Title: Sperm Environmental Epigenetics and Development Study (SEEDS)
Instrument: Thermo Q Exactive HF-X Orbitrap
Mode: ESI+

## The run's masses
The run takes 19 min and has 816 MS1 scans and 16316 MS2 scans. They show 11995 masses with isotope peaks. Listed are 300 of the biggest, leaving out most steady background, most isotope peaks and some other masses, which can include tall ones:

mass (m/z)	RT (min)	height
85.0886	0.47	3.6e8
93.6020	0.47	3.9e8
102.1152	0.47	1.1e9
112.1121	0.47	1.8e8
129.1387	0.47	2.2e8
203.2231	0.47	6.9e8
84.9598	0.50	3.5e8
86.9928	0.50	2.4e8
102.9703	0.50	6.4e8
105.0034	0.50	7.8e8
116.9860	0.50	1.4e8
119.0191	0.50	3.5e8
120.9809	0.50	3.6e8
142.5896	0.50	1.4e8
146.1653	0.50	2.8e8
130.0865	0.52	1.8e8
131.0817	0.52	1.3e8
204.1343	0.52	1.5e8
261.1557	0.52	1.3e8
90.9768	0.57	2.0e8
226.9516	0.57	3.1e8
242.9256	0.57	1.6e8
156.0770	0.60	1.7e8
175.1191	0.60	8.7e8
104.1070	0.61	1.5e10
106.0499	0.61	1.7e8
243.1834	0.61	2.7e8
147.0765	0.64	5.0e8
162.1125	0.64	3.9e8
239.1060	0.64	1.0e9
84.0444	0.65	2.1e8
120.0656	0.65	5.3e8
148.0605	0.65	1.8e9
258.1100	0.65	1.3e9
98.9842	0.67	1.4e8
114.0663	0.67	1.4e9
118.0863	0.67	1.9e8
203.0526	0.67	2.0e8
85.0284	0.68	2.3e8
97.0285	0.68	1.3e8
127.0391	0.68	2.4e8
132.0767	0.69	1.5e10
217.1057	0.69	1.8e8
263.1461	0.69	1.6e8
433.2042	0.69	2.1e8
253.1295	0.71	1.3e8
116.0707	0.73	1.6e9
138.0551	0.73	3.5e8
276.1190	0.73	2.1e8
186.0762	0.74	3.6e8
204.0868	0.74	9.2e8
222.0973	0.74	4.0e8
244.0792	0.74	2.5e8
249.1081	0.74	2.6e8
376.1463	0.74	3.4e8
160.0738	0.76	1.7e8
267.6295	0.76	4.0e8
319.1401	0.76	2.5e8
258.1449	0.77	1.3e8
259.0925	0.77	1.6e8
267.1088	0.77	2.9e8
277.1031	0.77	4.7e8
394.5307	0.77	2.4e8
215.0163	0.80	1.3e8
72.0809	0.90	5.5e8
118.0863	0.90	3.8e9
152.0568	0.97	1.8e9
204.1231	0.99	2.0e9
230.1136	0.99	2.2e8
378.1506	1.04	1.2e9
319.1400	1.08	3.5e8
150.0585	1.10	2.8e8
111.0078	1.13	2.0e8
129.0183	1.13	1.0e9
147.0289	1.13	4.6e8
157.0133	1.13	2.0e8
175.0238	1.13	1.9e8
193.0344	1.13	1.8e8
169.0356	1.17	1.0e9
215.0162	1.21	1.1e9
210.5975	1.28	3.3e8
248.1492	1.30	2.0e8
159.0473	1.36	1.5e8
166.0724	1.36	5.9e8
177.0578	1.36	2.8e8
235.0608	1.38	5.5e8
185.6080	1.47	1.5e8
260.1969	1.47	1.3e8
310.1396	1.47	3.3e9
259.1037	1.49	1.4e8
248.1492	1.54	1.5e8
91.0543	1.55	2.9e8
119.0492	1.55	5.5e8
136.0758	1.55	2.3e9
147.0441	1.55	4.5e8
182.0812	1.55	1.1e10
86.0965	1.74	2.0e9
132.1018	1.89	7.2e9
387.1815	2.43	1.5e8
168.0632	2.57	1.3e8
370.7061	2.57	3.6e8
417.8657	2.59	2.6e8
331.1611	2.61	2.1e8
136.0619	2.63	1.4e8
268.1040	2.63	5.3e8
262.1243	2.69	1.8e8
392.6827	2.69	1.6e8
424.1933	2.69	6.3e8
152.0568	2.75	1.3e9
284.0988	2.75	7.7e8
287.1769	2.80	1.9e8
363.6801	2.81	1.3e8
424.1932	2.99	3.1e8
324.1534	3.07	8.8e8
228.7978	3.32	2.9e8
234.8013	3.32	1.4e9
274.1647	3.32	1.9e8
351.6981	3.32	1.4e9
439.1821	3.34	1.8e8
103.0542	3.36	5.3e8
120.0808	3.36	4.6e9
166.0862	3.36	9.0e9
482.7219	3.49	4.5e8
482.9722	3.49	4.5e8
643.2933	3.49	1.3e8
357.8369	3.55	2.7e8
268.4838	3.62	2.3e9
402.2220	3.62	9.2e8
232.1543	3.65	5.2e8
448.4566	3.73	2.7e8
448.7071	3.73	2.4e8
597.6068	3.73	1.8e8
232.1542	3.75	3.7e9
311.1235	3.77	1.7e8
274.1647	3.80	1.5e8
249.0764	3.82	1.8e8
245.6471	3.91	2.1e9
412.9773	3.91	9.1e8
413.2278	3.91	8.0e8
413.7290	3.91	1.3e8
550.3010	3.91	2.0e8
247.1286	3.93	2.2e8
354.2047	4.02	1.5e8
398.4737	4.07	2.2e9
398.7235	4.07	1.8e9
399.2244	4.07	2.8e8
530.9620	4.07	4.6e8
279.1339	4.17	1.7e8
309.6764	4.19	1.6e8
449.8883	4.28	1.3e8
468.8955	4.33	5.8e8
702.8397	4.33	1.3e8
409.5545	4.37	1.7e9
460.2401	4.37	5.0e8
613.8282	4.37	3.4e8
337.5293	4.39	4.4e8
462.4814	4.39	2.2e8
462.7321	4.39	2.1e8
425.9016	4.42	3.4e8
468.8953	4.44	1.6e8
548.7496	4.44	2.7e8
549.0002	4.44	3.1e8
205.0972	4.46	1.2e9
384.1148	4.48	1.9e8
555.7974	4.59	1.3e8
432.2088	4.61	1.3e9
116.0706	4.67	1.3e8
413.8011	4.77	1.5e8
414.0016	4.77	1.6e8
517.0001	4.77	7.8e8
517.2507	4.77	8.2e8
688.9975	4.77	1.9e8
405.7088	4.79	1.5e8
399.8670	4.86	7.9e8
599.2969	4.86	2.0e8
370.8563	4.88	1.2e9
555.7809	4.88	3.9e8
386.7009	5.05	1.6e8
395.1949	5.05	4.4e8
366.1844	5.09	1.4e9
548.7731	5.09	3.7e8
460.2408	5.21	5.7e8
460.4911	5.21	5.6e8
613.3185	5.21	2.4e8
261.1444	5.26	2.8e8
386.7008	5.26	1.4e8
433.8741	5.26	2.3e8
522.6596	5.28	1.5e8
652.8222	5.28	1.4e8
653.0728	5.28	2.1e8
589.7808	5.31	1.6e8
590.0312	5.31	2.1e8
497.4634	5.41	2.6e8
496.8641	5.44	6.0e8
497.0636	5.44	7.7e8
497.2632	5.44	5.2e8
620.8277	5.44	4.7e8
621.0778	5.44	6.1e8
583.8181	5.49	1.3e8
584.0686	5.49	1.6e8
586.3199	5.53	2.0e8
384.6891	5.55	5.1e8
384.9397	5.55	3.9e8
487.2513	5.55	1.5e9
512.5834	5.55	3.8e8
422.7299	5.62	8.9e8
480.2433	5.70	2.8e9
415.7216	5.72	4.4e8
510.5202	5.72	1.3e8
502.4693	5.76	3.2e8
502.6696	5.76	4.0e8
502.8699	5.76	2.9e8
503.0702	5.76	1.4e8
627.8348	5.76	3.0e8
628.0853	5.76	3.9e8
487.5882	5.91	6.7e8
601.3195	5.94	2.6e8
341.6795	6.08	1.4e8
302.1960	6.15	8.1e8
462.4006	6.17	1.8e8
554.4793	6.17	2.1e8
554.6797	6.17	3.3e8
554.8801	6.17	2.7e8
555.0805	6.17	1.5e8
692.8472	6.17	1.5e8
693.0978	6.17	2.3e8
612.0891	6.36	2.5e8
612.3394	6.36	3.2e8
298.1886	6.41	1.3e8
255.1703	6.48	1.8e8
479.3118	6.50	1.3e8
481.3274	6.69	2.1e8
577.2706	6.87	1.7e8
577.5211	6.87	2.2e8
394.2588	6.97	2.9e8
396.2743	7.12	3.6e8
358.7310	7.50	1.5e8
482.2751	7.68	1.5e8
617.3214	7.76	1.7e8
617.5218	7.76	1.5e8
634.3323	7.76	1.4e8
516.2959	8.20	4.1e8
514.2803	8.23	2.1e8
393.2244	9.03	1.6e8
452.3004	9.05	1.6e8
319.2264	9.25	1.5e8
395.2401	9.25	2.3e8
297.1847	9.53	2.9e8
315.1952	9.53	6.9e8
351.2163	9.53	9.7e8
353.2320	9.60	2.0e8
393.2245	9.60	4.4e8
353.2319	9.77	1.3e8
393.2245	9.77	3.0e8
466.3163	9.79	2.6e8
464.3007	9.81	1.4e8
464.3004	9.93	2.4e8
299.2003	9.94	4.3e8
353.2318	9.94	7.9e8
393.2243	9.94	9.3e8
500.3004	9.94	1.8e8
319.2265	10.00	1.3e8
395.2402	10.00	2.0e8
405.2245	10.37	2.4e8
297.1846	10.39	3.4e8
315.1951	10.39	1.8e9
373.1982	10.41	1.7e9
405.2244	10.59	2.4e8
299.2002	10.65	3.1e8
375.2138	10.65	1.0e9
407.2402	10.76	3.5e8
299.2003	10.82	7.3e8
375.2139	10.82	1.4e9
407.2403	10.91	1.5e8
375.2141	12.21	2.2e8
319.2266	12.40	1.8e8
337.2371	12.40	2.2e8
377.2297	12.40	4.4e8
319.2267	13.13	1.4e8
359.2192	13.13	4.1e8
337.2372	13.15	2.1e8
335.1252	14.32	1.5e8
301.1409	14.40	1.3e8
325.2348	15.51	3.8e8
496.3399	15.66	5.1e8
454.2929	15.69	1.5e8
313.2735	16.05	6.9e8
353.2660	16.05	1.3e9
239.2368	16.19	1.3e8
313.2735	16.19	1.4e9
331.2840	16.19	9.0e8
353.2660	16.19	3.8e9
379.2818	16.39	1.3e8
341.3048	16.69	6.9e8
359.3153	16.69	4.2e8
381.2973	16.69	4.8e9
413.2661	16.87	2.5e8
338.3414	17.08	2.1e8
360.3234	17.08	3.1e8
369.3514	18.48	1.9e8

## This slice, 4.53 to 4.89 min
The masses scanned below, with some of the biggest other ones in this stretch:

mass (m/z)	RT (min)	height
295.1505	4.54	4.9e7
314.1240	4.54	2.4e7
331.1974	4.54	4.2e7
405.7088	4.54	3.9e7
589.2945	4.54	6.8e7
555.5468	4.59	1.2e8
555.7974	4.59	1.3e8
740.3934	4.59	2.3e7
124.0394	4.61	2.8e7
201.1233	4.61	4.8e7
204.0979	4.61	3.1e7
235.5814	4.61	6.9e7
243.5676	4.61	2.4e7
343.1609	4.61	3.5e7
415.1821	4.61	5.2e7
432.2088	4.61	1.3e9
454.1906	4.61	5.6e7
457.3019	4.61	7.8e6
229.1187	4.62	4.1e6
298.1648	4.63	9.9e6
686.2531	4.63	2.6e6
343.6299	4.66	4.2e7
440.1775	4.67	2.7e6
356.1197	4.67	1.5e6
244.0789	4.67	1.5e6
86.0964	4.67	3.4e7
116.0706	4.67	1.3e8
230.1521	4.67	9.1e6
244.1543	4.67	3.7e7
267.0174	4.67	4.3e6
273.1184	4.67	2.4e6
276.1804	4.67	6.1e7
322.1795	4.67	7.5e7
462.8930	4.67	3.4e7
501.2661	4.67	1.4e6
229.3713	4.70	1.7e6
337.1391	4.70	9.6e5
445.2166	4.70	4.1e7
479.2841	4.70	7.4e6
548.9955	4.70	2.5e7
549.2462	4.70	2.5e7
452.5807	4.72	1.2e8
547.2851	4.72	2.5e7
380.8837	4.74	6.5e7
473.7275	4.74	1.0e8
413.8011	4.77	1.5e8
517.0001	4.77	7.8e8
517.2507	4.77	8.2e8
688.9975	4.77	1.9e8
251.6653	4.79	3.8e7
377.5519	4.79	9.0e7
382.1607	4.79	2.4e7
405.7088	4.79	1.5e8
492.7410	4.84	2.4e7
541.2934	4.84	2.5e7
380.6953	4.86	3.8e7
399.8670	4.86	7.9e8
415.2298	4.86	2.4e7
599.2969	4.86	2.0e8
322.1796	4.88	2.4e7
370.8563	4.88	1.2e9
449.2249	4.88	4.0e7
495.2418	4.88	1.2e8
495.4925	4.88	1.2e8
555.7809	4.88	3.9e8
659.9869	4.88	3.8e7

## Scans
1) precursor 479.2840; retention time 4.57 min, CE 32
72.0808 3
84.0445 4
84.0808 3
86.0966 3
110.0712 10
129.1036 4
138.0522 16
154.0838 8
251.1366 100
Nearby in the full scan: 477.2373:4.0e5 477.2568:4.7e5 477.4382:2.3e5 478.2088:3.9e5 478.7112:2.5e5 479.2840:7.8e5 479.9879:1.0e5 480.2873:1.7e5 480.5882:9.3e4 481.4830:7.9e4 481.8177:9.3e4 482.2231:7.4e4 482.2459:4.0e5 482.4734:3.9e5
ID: The ion is C22H40N4NaO6+. Class: Carboxylic acids and derivatives.
Peak formulas, by exact mass:
110.0712 C5H8N3+
138.0522 C5H9NNaO2+
154.0838 C6H13NNaO2+
251.1366 C11H20N2NaO3+

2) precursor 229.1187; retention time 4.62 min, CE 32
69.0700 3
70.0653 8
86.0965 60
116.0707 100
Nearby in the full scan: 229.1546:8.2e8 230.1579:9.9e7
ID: Ion formula probably C10H17N2O4+. Class: Carboxylic acids and derivatives. The spectrum may be mixed.
Peak formulas, by exact mass:
70.0653 C4H8N+
86.0965 C5H12N+
116.0707 C5H10NO2+

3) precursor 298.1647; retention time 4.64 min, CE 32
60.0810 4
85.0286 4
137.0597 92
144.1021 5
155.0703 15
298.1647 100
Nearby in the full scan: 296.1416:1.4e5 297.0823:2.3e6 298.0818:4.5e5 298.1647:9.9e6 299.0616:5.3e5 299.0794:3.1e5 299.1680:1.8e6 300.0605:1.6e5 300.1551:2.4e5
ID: The ion is C15H24NO5+.
Peak formulas, by exact mass:
60.0810 C3H10N+
85.0286 C4H5O2+
137.0597 C8H9O2+
144.1021 C7H14NO2+
155.0703 C8H11O3+
298.1647 precursor

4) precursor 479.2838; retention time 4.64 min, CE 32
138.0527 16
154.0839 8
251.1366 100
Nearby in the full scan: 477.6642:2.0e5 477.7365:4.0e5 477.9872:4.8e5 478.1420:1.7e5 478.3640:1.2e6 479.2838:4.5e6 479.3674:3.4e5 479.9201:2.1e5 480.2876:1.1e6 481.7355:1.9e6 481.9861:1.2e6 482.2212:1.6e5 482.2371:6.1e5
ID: The ion is C22H40N4NaO6+. Class: Carboxylic acids and derivatives.
Peak formulas, by exact mass:
138.0527 C5H9NNaO2+
154.0839 C6H13NNaO2+
251.1366 C11H20N2NaO3+

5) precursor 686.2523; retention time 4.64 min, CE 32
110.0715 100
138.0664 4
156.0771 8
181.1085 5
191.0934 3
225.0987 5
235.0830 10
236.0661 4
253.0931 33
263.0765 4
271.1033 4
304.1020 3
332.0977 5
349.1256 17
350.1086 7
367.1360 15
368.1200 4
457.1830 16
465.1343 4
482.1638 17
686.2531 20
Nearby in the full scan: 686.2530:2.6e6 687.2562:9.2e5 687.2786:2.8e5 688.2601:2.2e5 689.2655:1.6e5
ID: Likely formula C29H35N9O11 ([M+H]+, ion C29H36N9O11+). Class: Polypeptides.
Peak formulas, by exact mass:
110.0715 C5H8N3+
156.0771 C6H10N3O2+
181.1085 C8H13N4O+
225.0987 C9H13N4O3+
235.0830 C10H11N4O3+
236.0661 C10H10N3O4+
253.0931 C10H13N4O4+
332.0977 C13H18NO9+
465.1343 C13H21N8O11+
482.1638 C18H24N7O9+
686.2531 precursor
Ranked candidates for C29H35N9O11 [M+H]+:
NC(=O)CC(N)C(=O)NC(CC(=O)O)C(=O)NC(Cc1cnc[nH]1)C(=O)NC(CC(=O)O)C(=O)NC(Cc1c[nH]c2ccccc12)C(=O)O (in silico): 11%
something else: 89%

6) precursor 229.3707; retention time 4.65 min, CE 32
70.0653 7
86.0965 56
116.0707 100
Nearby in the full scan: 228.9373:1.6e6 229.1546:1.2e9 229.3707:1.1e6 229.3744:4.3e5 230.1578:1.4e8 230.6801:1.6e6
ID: Formula: undetermined. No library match. The spectrum may be mixed.

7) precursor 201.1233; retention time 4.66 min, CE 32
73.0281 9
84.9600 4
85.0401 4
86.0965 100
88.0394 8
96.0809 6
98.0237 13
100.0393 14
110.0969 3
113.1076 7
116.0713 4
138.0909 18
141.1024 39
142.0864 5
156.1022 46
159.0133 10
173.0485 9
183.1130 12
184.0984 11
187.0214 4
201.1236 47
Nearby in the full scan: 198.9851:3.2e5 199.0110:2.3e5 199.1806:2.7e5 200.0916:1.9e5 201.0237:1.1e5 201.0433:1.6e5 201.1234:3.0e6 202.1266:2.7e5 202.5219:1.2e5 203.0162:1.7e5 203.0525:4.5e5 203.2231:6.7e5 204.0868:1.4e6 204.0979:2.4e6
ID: Ion formula probably C9H17N2O3+.
Peak formulas, by exact mass:
73.0281 C3H5O2+
86.0965 C5H12N+
88.0394 C3H6NO2+
96.0809 C6H10N+
98.0237 C4H4NO2+
100.0393 C4H6NO2+
113.1076 C6H13N2+ loss of C3H4O3
116.0713 C5H10NO2+ loss of C4H7NO
138.0909 C8H12NO+ loss of CH5NO2
141.1024 C7H13N2O+ loss of C2H4O2
142.0864 C7H12NO2+ loss of C2H5NO
156.1022 C8H14NO2+ loss of CH3NO
183.1130 C9H15N2O2+ loss of H2O
201.1236 precursor

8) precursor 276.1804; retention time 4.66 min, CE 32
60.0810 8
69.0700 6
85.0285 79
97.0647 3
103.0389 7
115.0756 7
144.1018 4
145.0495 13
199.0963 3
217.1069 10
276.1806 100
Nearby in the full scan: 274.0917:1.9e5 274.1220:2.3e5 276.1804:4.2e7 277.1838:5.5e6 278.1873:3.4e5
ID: Fragments are those of a acylcarnitine. Mass fits CAR 6:0;O, C13H25NO5, as [M+H]+. The places of the oxygens and of any double bond are not determined.
Peak formulas, by exact mass:
60.0810 C3H10N+
69.0700 C5H9+
85.0285 C4H5O2+
103.0389 C4H7O3+
115.0756 C6H11O2+
144.1018 C7H14NO2+
145.0495 C6H9O4+
199.0963 C10H15O4+
217.1069 C10H17O5+ loss of C3H9N
276.1806 precursor

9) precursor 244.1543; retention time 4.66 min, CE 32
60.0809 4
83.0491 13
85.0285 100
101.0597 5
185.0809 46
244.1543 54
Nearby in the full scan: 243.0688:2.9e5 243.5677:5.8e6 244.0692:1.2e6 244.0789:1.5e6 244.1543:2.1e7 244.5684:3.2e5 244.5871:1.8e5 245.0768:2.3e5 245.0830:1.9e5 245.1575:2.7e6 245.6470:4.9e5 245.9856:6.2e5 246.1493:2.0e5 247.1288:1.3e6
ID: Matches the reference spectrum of CAR 5:1: C12H22NO4, ion [M]+.
Peak formulas, by exact mass:
60.0809 C3H10N+
83.0491 C5H7O+
85.0285 C4H5O2+
101.0597 C5H9O2+
185.0809 C9H13O4+ loss of C3H9N
244.1543 precursor

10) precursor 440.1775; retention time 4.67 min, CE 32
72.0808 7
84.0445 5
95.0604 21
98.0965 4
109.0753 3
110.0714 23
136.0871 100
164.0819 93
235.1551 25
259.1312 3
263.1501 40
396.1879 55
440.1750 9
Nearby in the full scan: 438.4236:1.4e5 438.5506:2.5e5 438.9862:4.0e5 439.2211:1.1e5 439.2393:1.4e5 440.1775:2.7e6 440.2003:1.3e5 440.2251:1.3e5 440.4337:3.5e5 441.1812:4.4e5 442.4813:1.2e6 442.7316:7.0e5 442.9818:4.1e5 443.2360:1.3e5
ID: Losses from the precursor: CO2 to 396.1879. Formula candidates: C18H26N5O8+, score 0.60. If right, neutral C18H25N5O8, [M+H]+. Under C18H26N5O8+: fragment formulas: 396.1879 C17H26N5O6+, 164.0819 C8H10N3O+, 136.0871 C7H10N3+, 110.0714 C5H8N3+, 95.0604 C5H7N2+, 84.0445 C4H6NO+, 72.0808 C4H10N+. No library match.

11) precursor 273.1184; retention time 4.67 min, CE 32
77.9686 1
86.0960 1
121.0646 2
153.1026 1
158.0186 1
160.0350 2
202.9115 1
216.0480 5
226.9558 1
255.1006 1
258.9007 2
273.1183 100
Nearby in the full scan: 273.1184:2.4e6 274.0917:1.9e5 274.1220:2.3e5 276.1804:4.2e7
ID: Small ions: 86.0960 C5H12N+. Possible markers: 86.0960 (leucine or isoleucine immonium). Formula: undetermined. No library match.

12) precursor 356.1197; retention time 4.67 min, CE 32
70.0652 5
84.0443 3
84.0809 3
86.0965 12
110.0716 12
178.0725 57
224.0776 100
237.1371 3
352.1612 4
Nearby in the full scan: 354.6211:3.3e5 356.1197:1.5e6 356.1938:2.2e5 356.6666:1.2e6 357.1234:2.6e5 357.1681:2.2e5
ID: Likely formula C13H17N5O7 ([M+H]+, ion C13H18N5O7+).
Peak formulas, by exact mass:
70.0652 C4H8N+
86.0965 C5H12N+
110.0716 C5H8N3+
178.0725 C7H8N5O+
224.0776 C8H10N5O3+
Ranked candidates for C13H17N5O7 [M+H]+:
CC(Nc1nc(O)c2ncn(C3OC(CO)C(O)C3O)c2n1)C(=O)O: 32%
CC(C(=O)O)C12N=CN(C3OC(CO)C(O)C3O)C1=NC(=N)NC2=O: 4%
something else: 64%

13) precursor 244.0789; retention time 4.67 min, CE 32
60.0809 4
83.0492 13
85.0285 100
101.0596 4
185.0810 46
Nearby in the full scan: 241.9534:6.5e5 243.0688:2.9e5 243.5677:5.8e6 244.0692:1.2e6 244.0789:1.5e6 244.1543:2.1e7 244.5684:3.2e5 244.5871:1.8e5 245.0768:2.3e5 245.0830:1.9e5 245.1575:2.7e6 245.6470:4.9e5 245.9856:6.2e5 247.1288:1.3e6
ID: Likely formula C8H15NO6 ([M+Na]+, ion C8H15NNaO6+). Class: Organooxygen compounds. A better scan would help confirm this. The spectrum may be mixed.
Peak formulas, by exact mass:
83.0492 C5H7O+
85.0285 C4H5O2+
101.0596 C5H9O2+

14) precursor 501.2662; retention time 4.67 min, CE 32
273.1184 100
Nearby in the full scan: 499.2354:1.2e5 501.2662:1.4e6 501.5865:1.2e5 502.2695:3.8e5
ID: Formula: undetermined. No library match.

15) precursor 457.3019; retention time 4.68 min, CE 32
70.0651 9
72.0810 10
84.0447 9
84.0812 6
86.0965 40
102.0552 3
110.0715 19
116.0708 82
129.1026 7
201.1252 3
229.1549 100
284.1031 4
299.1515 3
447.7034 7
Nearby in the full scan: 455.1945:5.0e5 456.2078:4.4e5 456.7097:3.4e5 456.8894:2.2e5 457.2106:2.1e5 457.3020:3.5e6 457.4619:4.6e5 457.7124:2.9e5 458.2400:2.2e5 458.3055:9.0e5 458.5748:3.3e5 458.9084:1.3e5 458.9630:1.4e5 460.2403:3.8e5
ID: The ion is C22H41N4O6+. Class: Carboxylic acids and derivatives.
Peak formulas, by exact mass:
70.0651 C4H8N+
72.0810 C4H10N+
84.0447 C4H6NO+
84.0812 C5H10N+
86.0965 C5H12N+
110.0715 C5H8N3+
116.0708 C5H10NO2+
129.1026 C6H13N2O+
229.1549 C11H21N2O3+

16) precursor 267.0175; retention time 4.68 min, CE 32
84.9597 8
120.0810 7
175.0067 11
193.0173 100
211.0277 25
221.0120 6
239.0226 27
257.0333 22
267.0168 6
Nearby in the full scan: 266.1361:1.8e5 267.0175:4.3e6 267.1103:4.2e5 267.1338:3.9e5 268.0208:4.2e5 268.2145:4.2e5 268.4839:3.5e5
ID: Reads as metal adduct ion.

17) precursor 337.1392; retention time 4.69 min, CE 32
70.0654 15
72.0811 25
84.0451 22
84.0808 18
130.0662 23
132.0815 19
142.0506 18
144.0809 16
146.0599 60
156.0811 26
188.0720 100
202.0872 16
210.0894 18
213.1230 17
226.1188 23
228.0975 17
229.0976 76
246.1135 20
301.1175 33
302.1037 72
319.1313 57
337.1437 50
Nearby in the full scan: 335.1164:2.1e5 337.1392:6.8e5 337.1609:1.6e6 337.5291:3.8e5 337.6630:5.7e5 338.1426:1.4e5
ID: Likely formula C16H20N2O6 ([M+H]+, ion C16H21N2O6+). The spectrum may be mixed.
Peak formulas, by exact mass:
70.0654 C4H8N+
72.0811 C4H10N+
84.0451 C4H6NO+
84.0808 C5H10N+
130.0662 C9H8N+
132.0815 C9H10N+
142.0506 C6H8NO3+
144.0809 C10H10N+
146.0599 C9H8NO+
156.0811 C11H10N+
202.0872 C12H12NO2+
210.0894 C11H14O4+•
213.1230 C10H17N2O3+
229.0976 C13H13N2O2+
246.1135 C14H16NO3+ loss of C2H5NO3
301.1175 C16H17N2O4+ loss of 2 H2O
337.1437 precursor
Ranked candidates for C16H20N2O6 [M+H]+:
NC(Cc1cn(C2OCC(O)C(O)C2O)c2ccccc12)C(=O)O: 8%
NC(Cc1c(C2OCC(O)C(O)C2O)[nH]c2ccccc12)C(=O)O: 8%
NC(Cc1cn(C2OC(CO)C(O)C2O)c2ccccc12)C(=O)O (in silico): 5%
O=C(O)C1Cc2c([nH]c3ccccc23)C(C(O)C(O)C(O)CO)N1: 5%
something else: 74%

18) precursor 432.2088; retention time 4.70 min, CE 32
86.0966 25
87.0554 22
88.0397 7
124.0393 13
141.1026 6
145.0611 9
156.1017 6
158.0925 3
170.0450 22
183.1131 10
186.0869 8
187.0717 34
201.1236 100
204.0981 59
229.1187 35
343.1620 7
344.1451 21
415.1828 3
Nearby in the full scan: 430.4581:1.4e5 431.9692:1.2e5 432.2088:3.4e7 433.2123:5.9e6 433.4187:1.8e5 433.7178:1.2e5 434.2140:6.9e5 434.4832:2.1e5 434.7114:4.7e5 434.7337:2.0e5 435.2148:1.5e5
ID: Likely formula C17H29N5O8 ([M+H]+, ion C17H30N5O8+). Class: Polypeptides.
Peak formulas, by exact mass:
86.0966 C5H12N+
87.0554 C3H7N2O+
88.0397 C3H6NO2+
124.0393 C6H6NO2+
141.1026 C7H13N2O+
145.0611 C5H9N2O3+
156.1017 C8H14NO2+
170.0450 C7H8NO4+
183.1131 C9H15N2O2+
186.0869 C7H12N3O3+
187.0717 C7H11N2O4+
201.1236 C9H17N2O3+
204.0981 C7H14N3O4+
229.1187 C10H17N2O4+
343.1620 C14H23N4O6+ loss of C3H7NO2
344.1451 C14H22N3O7+ loss of C3H8N2O

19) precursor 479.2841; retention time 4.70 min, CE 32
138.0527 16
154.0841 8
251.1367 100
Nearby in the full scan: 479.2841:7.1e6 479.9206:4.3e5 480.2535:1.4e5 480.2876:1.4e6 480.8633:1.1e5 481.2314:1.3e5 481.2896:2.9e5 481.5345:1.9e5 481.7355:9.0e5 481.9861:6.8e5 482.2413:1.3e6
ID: The ion is C22H40N4NaO6+. Class: Carboxylic acids and derivatives.
Peak formulas, by exact mass:
138.0527 C5H9NNaO2+
154.0841 C6H13NNaO2+
251.1367 C11H20N2NaO3+

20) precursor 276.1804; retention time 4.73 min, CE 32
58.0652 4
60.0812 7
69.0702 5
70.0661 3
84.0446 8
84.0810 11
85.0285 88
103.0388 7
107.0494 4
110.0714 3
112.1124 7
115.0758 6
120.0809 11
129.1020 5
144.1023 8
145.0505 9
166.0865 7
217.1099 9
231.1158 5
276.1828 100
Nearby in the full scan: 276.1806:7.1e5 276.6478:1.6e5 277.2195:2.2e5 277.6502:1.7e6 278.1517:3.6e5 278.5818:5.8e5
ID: Level 3: CAR 6:0;O | C13H25NO5 | [M+H]+.
Peak formulas, by exact mass:
58.0652 C3H8N+
60.0812 C3H10N+
69.0702 C5H9+
84.0446 C4H6NO+
84.0810 C5H10N+
85.0285 C4H5O2+
103.0388 C4H7O3+
107.0494 C7H7O+
112.1124 C7H14N+
115.0758 C6H11O2+
120.0809 C8H10N+
144.1023 C7H14NO2+
145.0505 C6H9O4+
276.1828 precursor

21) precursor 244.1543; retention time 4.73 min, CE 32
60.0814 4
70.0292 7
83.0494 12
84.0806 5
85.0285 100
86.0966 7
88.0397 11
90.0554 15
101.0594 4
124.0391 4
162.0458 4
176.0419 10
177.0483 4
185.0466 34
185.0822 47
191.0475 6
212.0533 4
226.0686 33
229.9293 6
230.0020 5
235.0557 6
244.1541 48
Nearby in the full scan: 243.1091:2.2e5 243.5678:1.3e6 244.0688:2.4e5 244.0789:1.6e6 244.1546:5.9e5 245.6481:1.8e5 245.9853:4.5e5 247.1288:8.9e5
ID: The ion is C12H22NO4+. Class: Fatty Acyls.
Peak formulas, by exact mass:
60.0814 C3H10N+
70.0292 C3H4NO+
83.0494 C5H7O+
84.0806 C5H10N+
85.0285 C4H5O2+
86.0966 C5H12N+
88.0397 C3H6NO2+
90.0554 C3H8NO2+
101.0594 C5H9O2+
124.0391 C6H6NO2+
244.1541 precursor

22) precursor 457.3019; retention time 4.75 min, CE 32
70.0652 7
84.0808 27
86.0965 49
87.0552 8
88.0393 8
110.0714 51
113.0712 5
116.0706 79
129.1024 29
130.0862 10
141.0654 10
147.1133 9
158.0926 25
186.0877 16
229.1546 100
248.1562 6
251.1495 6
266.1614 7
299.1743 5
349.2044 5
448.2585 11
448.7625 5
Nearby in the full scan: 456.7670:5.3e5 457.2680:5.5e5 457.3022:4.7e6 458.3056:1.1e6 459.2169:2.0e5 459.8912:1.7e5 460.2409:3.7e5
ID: Ion formula probably C22H41N4O6+.
Peak formulas, by exact mass:
70.0652 C4H8N+
84.0808 C5H10N+
86.0965 C5H12N+
87.0552 C3H7N2O+
88.0393 C3H6NO2+
110.0714 C5H8N3+
113.0712 C5H9N2O+
116.0706 C5H10NO2+
129.1024 C6H13N2O+
130.0862 C6H12NO2+
141.0654 C6H9N2O2+
147.1133 C6H15N2O2+
158.0926 C6H12N3O2+
186.0877 C7H12N3O3+
229.1546 C11H21N2O3+

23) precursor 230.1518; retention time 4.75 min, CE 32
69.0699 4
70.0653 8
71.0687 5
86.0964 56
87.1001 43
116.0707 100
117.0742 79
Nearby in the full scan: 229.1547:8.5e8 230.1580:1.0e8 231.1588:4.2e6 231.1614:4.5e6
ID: Small ions: 116.0707 C5H10NO2+, 86.0964 C5H12N+, 70.0653 C4H8N+. Possible markers: 86.0964 (leucine or isoleucine immonium). Formula: undetermined. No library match. The spectrum may be mixed.

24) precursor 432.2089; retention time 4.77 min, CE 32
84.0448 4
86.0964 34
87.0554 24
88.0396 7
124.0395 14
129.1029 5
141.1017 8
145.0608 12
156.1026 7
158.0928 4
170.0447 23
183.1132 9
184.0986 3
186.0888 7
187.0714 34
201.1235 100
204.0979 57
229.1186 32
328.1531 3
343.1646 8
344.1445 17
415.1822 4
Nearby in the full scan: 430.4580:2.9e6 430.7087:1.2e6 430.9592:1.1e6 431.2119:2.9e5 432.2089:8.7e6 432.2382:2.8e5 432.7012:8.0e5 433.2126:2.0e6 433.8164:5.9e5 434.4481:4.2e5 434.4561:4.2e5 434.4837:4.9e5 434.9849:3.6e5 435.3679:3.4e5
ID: Likely formula C17H29N5O8 ([M+H]+, ion C17H30N5O8+). Class: Polypeptides.
Peak formulas, by exact mass:
86.0964 C5H12N+
87.0554 C3H7N2O+
88.0396 C3H6NO2+
124.0395 C6H6NO2+
129.1029 C6H13N2O+
141.1017 C7H13N2O+
145.0608 C5H9N2O3+
156.1026 C8H14NO2+
158.0928 C6H12N3O2+
170.0447 C7H8NO4+
183.1132 C9H15N2O2+
187.0714 C7H11N2O4+
201.1235 C9H17N2O3+
204.0979 C7H14N3O4+
229.1186 C10H17N2O4+
344.1445 C14H22N3O7+ loss of C3H8N2O

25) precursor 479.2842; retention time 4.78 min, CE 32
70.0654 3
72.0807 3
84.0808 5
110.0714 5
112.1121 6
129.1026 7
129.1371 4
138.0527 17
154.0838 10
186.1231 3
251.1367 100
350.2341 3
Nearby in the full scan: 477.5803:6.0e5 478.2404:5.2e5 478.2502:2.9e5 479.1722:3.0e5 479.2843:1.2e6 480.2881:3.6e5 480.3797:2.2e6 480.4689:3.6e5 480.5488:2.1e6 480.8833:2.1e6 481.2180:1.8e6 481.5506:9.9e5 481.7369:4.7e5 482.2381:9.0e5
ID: The ion is C22H40N4NaO6+. Class: Carboxylic acids and derivatives.
Peak formulas, by exact mass:
84.0808 C5H10N+
110.0714 C5H8N3+
112.1121 C7H14N+
129.1026 C6H13N2O+
138.0527 C5H9NNaO2+
154.0838 C6H13NNaO2+
251.1367 C11H20N2NaO3+

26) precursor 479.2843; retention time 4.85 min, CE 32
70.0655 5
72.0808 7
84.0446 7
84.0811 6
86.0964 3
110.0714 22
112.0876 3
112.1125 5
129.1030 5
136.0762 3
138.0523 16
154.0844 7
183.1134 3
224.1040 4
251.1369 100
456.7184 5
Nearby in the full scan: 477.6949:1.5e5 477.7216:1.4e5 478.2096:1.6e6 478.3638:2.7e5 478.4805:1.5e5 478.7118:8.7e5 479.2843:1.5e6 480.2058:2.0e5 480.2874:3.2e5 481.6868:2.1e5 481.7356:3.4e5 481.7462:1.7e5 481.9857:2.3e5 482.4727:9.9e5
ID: The ion is C22H40N4NaO6+. Class: Carboxylic acids and derivatives.
Peak formulas, by exact mass:
70.0655 C4H8N+
72.0808 C4H10N+
84.0446 C4H6NO+
84.0811 C5H10N+
110.0714 C5H8N3+
112.1125 C7H14N+
129.1030 C6H13N2O+
138.0523 C5H9NNaO2+
154.0844 C6H13NNaO2+
251.1369 C11H20N2NaO3+

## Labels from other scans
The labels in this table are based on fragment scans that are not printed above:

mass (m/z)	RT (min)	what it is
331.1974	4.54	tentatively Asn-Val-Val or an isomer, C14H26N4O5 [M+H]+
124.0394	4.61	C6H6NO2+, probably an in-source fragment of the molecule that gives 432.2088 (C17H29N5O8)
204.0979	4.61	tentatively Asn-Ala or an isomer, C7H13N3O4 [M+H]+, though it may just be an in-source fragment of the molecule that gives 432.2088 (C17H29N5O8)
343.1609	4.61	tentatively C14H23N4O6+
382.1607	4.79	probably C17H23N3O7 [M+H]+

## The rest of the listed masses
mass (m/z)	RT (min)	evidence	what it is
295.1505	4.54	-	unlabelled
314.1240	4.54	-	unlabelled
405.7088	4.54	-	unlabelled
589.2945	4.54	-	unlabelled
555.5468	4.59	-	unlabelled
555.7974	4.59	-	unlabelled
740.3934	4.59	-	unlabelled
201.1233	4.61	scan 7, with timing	C9H17N2O3+, probably an in-source fragment of the molecule that gives 432.2088 (C17H29N5O8)
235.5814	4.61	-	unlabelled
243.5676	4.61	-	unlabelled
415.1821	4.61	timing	probably [M+H-NH3]+ of the molecule that gives 432.2088 (C17H29N5O8)
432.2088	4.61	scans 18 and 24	probably C17H29N5O8 [M+H]+
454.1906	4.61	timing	probably [M+Na]+ of the molecule that gives 432.2088 (C17H29N5O8)
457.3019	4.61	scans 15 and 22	C22H41N4O6+
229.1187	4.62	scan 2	tentatively C10H17N2O4+ (the spectrum may be mixed)
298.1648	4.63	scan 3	C15H24NO5+
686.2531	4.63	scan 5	probably C29H35N9O11 [M+H]+
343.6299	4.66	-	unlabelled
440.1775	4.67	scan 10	unlabelled
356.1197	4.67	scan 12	probably C13H17N5O7 [M+H]+
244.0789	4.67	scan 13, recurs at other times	probably C8H15NO6 [M+Na]+ (the spectrum may be mixed) (perhaps background, or a peak's tail)
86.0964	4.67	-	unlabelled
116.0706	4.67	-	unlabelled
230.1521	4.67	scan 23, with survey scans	probably an isotope peak of 229.1546
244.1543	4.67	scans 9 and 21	putatively CAR 5:1, C12H22NO4 [M]+
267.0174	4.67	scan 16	probably a metal adduct ion
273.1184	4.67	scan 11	unlabelled
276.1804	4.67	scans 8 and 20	CAR 6:0;O, C13H25NO5 [M+H]+
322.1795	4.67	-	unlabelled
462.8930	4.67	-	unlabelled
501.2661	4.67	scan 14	unlabelled
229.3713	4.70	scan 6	unlabelled
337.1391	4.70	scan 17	probably C16H20N2O6 [M+H]+ (the spectrum may be mixed)
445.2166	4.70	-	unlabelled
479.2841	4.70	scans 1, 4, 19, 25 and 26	C22H40N4NaO6+
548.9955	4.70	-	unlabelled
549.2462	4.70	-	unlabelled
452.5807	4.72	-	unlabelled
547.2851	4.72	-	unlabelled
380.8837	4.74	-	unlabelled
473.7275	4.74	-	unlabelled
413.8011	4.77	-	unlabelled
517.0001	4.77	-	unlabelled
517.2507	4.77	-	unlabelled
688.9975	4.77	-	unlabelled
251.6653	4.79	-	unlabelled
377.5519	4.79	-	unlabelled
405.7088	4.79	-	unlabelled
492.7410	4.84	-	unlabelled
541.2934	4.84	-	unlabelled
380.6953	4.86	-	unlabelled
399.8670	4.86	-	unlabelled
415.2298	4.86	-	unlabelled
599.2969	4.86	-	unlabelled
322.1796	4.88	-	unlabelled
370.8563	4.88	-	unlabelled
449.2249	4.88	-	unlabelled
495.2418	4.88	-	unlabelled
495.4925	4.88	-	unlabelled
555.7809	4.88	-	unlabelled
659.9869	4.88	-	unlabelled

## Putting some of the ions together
- At 4.61 min, 5 masses probably come from one molecule, C17H29N5O8: 432.2088 [M+H]+, 454.1906 [M+Na]+, 415.1821 [M+H-NH3]+, 124.0394 fragment and 201.1233 fragment.